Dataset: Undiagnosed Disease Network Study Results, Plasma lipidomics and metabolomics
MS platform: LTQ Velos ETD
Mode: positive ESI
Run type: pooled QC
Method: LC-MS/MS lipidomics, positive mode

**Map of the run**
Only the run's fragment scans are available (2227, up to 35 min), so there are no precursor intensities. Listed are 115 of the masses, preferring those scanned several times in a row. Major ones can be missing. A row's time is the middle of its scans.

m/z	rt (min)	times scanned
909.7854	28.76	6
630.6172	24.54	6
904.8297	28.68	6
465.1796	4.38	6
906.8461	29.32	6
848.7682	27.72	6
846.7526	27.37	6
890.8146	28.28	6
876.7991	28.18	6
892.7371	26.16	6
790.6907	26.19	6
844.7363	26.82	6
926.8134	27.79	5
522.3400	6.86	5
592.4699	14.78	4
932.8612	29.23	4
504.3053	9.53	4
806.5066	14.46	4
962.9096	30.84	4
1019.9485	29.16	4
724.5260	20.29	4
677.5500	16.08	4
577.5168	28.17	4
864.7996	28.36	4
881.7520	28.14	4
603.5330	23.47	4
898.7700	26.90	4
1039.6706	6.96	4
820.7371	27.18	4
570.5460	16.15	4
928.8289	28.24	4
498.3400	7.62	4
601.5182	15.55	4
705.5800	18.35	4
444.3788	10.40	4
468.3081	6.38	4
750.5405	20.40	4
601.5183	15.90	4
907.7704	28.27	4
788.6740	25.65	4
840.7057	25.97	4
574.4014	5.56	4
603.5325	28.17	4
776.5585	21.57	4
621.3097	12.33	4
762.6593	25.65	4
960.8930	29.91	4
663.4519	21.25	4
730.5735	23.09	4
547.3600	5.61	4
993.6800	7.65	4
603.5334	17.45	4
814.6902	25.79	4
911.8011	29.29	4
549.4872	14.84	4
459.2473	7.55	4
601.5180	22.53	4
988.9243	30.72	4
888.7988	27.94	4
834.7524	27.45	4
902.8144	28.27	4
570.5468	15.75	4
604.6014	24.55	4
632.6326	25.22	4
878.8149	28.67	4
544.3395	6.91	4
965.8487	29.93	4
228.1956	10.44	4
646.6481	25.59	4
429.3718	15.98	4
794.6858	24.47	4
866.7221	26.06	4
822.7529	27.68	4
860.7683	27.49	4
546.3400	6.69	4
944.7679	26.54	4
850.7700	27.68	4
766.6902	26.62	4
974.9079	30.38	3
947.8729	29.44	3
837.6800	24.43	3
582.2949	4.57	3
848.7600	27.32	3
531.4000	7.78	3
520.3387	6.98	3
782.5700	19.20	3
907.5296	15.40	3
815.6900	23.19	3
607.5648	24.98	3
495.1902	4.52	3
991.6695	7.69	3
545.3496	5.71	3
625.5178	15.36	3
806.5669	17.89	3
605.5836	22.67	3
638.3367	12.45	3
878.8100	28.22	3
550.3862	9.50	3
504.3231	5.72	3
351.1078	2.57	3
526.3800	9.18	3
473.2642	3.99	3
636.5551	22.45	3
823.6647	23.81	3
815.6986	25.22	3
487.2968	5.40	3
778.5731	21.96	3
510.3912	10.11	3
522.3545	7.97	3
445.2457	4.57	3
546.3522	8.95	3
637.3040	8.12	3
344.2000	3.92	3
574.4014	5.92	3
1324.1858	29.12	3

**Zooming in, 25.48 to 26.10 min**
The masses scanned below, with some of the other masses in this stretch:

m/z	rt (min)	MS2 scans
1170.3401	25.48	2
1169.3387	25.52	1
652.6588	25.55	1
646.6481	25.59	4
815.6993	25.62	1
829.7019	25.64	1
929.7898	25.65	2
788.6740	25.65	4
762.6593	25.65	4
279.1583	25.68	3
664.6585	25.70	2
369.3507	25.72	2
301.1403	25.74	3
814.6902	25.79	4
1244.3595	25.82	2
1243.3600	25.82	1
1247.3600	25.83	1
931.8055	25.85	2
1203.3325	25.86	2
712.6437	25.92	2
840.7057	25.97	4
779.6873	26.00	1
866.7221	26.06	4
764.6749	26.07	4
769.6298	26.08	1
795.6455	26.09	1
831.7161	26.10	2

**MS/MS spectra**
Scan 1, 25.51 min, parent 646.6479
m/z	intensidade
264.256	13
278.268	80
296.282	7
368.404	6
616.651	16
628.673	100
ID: Best ion formula, uncertain: C43H84NO2+. This scan alone may not settle the call. Some main peaks are unassigned, so the spectrum may be mixed.

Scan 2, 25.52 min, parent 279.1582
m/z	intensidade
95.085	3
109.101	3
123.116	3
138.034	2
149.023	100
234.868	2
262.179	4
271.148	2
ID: Tentatively Dibutyl phthalate, CCCCOC(=O)c1ccccc1C(=O)OCCCC or a related isomer (C16H22O4, [M+H]+). Class: Benzene and substituted derivatives.
Assigned peaks:
m/z 149.023 C8H5O3+

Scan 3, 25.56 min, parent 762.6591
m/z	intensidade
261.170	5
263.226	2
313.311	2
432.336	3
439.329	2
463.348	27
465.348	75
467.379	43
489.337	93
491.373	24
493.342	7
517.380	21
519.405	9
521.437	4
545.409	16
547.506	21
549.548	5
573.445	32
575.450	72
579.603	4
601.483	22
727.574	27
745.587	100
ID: Best ion formula, uncertain: C47H88NO6+. Some main peaks are unassigned, so the spectrum may be mixed.

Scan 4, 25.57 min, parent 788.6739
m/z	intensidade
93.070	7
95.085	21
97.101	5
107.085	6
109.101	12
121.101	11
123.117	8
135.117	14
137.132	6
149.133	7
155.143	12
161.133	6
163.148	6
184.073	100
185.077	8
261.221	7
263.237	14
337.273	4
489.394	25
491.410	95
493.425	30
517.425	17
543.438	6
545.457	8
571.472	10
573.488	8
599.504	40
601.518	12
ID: triacylglycerol; TG 46:4; C49H86O6; [M+NH4]+.
Assigned peaks:
m/z 601.518 C39H69O4+
m/z 599.504 C39H67O4+
m/z 573.488 C37H65O4+
m/z 571.472 C37H63O4+
m/z 545.457 C35H61O4+
m/z 517.425 C33H57O4+
m/z 493.425 C31H57O4+
m/z 491.410 C31H55O4+
m/z 489.394 C31H53O4+
m/z 337.273 C21H37O3+
m/z 263.237 C18H31O+
m/z 261.221 C18H29O+
m/z 163.148 C12H19+
m/z 161.133 C12H17+
m/z 155.143 C10H19O+
m/z 149.133 C11H17+
m/z 137.132 C10H17+
m/z 135.117 C10H15+
m/z 123.117 C9H15+
m/z 121.101 C9H13+
m/z 109.101 C8H13+
m/z 107.085 C8H11+
m/z 97.101 C7H13+
m/z 95.085 C7H11+
m/z 93.070 C7H9+

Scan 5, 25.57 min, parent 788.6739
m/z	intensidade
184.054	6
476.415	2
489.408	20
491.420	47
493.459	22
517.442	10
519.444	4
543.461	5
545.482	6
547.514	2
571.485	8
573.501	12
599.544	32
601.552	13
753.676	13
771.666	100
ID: Best ion formula, uncertain: C49H90NO6+. This scan alone may not settle the call.

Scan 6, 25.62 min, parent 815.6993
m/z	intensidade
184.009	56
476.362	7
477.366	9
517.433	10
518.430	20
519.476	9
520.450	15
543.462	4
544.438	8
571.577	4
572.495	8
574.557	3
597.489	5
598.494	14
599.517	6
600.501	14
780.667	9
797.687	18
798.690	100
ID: Best ion formula, uncertain: C47H96N2O6P+.

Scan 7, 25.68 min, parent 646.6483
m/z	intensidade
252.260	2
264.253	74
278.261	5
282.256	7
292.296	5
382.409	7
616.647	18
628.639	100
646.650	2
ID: Ion C43H84NO2+, likely [M+H-H2O]+ of C43H85NO3; structure open. Class: Sphingolipids. This scan alone may not settle the call.
Assigned peaks:
m/z 646.650 C43H84NO2+ (precursor)
m/z 628.639 C43H82NO+ (loss of H2O)

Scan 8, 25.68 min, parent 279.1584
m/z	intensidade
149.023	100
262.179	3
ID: Ion C16H23O4+, likely [M+H]+ of C16H22O4; structure open. Class: Benzene and substituted derivatives.
Assigned peaks:
m/z 149.023 C8H5O3+
Possible structures for C16H22O4 [M+H]+ (probability):
Diisobutyl phthalate, CC(C)COC(=O)c1ccccc1C(=O)OCC(C)C: 11%
Dibutyl phthalate, CCCCOC(=O)c1ccccc1C(=O)OCCCC: 9%
Octyl hydrogen phthalate, CCCCCCCCOC(=O)c1ccccc1C(=O)O: 8%
not listed: 72%

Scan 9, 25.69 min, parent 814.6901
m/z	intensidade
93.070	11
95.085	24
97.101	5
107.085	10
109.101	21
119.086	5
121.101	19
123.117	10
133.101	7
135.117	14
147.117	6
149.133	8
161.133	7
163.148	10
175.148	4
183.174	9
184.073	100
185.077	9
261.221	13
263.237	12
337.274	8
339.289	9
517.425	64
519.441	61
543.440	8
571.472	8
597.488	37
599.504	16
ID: Lipid: TG 48:5 (C51H88O6, [M+NH4]+).
Assigned peaks:
m/z 599.504 C39H67O4+
m/z 597.488 C39H65O4+
m/z 571.472 C37H63O4+
m/z 543.440 C35H59O4+
m/z 519.441 C33H59O4+
m/z 517.425 C33H57O4+
m/z 339.289 C21H39O3+
m/z 337.274 C21H37O3+
m/z 263.237 C18H31O+
m/z 261.221 C18H29O+
m/z 183.174 C12H23O+
m/z 175.148 C13H19+
m/z 163.148 C12H19+
m/z 161.133 C12H17+
m/z 149.133 C11H17+
m/z 147.117 C11H15+
m/z 135.117 C10H15+
m/z 133.101 C10H13+
m/z 123.117 C9H15+
m/z 121.101 C9H13+
m/z 119.086 C9H11+
m/z 109.101 C8H13+
m/z 107.085 C8H11+
m/z 97.101 C7H13+
m/z 95.085 C7H11+
m/z 93.070 C7H9+

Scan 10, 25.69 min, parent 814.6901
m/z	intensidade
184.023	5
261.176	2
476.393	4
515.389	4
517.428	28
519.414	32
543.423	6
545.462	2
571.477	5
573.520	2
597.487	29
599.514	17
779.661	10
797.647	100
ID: The ion is C51H92NO6+. This scan alone may not settle the call.

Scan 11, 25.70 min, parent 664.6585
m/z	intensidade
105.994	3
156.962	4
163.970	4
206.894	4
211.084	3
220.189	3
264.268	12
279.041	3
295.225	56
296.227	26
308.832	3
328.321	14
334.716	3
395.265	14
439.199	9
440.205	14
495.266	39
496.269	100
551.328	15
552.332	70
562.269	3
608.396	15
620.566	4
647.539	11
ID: Best ion formula, uncertain: C43H86NO3+. Some main peaks are unassigned, so the spectrum may be mixed.

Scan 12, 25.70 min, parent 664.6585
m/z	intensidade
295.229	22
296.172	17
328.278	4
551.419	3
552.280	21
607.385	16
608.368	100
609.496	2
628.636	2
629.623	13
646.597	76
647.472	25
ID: The ion is C43H86NO3+. This scan alone may not settle the call. Some main peaks are unassigned, so the spectrum may be mixed.

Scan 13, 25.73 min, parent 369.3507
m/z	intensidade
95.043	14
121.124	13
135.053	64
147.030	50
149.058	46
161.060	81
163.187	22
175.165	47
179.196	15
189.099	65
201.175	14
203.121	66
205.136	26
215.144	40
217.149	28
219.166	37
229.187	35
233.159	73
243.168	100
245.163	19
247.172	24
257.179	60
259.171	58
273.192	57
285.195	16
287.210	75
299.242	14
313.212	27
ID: The ion is C27H45+. This scan alone may not settle the call. Some main peaks are unassigned, so the spectrum may be mixed.

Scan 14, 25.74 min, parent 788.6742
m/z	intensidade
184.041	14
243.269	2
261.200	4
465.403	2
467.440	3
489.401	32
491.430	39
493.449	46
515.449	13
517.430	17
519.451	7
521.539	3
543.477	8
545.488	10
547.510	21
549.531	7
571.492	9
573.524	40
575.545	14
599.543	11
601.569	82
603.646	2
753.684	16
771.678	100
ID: Best ion formula, uncertain: C49H90NO6+.

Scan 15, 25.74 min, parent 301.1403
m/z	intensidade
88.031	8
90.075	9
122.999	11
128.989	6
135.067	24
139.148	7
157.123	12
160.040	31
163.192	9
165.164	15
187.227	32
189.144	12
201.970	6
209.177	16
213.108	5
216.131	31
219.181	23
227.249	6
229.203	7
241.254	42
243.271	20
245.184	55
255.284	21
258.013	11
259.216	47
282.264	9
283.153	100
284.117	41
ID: Best ion formula, uncertain: C16H22NaO4+. This scan alone may not settle the call. Some main peaks are unassigned, so the spectrum may be mixed.

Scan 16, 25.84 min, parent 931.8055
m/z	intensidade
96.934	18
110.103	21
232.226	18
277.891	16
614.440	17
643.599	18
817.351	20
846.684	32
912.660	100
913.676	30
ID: Best ion formula, uncertain: C57H107N2O7+. This ion alone may not settle the call.

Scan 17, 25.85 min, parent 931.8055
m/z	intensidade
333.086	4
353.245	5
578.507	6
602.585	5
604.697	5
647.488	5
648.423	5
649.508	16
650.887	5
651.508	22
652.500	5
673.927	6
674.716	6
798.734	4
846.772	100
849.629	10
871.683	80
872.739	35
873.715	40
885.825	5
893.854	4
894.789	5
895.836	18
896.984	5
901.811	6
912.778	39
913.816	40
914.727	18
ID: Best ion formula, uncertain: C57H107N2O7+. This ion alone may not settle the call.

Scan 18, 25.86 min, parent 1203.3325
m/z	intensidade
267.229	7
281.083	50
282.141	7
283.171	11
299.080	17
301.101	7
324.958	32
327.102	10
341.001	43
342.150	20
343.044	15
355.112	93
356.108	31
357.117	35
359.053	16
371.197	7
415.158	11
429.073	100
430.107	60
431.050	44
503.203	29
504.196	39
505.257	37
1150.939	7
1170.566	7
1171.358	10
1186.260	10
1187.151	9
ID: Reads as siloxane background ion. This scan alone may not settle the call.

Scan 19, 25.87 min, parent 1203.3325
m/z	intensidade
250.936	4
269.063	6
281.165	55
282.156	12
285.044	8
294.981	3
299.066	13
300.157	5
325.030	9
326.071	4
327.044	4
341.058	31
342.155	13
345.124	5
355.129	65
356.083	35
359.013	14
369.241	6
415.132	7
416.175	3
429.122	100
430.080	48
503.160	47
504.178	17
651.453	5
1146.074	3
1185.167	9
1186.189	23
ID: Reads as siloxane background ion. This scan alone may not settle the call.

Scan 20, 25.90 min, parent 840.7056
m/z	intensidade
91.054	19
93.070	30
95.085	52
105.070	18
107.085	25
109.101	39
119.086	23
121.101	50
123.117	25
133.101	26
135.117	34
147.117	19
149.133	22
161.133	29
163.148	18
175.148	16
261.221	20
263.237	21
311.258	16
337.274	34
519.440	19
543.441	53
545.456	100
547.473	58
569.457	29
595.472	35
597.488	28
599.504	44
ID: [M+NH4]+ of TG 50:6, C53H90O6 (rule-based lipid annotation).
Assigned peaks:
m/z 599.504 C39H67O4+
m/z 597.488 C39H65O4+
m/z 595.472 C39H63O4+
m/z 569.457 C37H61O4+
m/z 547.473 C35H63O4+
m/z 545.456 C35H61O4+
m/z 543.441 C35H59O4+
m/z 519.440 C33H59O4+
m/z 337.274 C21H37O3+
m/z 311.258 C19H35O3+
m/z 263.237 C18H31O+
m/z 261.221 C18H29O+
m/z 175.148 C13H19+
m/z 163.148 C12H19+
m/z 161.133 C12H17+
m/z 149.133 C11H17+
m/z 147.117 C11H15+
m/z 135.117 C10H15+
m/z 133.101 C10H13+
m/z 123.117 C9H15+
m/z 121.101 C9H13+
m/z 119.086 C9H11+
m/z 109.101 C8H13+
m/z 107.085 C8H11+
m/z 105.070 C8H9+
m/z 95.085 C7H11+
m/z 93.070 C7H9+
m/z 91.054 C7H7+

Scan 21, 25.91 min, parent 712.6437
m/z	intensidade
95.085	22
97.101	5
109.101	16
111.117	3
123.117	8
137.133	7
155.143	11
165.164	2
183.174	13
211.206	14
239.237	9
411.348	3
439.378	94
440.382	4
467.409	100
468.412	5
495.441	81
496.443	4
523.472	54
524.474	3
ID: Level 3: TG 40:0 | C43H82O6 | [M+NH4]+.
Assigned peaks:
m/z 523.472 C33H63O4+
m/z 495.441 C31H59O4+
m/z 467.409 C29H55O4+
m/z 439.378 C27H51O4+
m/z 239.237 C16H31O+
m/z 211.206 C14H27O+
m/z 183.174 C12H23O+
m/z 155.143 C10H19O+
m/z 137.133 C10H17+
m/z 123.117 C9H15+
m/z 109.101 C8H13+
m/z 97.101 C7H13+
m/z 95.085 C7H11+

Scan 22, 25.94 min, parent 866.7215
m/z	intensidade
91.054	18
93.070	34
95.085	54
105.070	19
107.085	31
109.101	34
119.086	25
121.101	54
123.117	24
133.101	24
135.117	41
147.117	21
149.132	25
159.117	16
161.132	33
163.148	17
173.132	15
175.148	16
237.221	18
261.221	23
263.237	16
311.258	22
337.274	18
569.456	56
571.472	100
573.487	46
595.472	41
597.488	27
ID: [M+NH4]+ of TG 52:7, C55H92O6 (rule-based lipid annotation).
Assigned peaks:
m/z 597.488 C39H65O4+
m/z 595.472 C39H63O4+
m/z 573.487 C37H65O4+
m/z 571.472 C37H63O4+
m/z 569.456 C37H61O4+
m/z 337.274 C21H37O3+
m/z 311.258 C19H35O3+
m/z 263.237 C18H31O+
m/z 261.221 C18H29O+
m/z 237.221 C16H29O+
m/z 175.148 C13H19+
m/z 173.132 C13H17+
m/z 163.148 C12H19+
m/z 161.132 C12H17+
m/z 159.117 C12H15+
m/z 149.132 C11H17+
m/z 147.117 C11H15+
m/z 135.117 C10H15+
m/z 133.101 C10H13+
m/z 123.117 C9H15+
m/z 121.101 C9H13+
m/z 119.086 C9H11+
m/z 109.101 C8H13+
m/z 107.085 C8H11+
m/z 105.070 C8H9+
m/z 95.085 C7H11+
m/z 93.070 C7H9+
m/z 91.054 C7H7+

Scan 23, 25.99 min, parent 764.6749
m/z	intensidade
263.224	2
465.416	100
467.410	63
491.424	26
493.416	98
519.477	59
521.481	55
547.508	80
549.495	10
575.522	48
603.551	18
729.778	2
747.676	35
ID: The ion is C47H90NO6+. Class: Glycerolipids.
Assigned peaks:
m/z 575.522 C34H71O6+
m/z 547.508 C36H67O3+
m/z 519.477 C34H63O3+
m/z 467.410 C29H55O4+

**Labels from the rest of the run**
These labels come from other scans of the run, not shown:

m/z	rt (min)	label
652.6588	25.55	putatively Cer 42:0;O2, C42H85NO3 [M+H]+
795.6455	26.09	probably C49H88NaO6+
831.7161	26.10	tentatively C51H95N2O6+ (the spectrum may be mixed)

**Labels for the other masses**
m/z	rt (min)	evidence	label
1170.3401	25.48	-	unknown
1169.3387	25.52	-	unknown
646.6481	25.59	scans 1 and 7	probably C43H85NO3 [M+H-H2O]+
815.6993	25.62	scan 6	tentatively C47H96N2O6P+
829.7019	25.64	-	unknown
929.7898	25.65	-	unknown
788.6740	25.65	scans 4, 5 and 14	TG 46:4, C49H86O6 [M+NH4]+
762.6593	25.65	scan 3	tentatively C47H88NO6+ (the spectrum may be mixed)
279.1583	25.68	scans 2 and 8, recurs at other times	tentatively Dibutyl phthalate or an isomer, C16H22O4 [M+H]+, usually a lab contaminant (perhaps background, or a peak's tail)
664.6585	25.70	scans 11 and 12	tentatively C43H86NO3+ (the spectrum may be mixed)
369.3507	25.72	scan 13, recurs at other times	probably C27H45+ (the spectrum may be mixed) (perhaps background, or a peak's tail)
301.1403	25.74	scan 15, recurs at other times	tentatively C16H22NaO4+ (the spectrum may be mixed) (perhaps background, or a peak's tail)
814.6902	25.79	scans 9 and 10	TG 48:5, C51H88O6 [M+NH4]+
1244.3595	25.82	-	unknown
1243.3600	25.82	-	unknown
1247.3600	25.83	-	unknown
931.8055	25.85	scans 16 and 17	tentatively C57H107N2O7+
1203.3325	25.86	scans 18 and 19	probably a siloxane background ion
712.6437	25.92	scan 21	TG 40:0, C43H82O6 [M+NH4]+
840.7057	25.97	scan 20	TG 50:6, C53H90O6 [M+NH4]+
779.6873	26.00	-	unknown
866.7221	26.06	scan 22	TG 52:7, C55H92O6 [M+NH4]+
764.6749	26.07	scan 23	C47H90NO6+
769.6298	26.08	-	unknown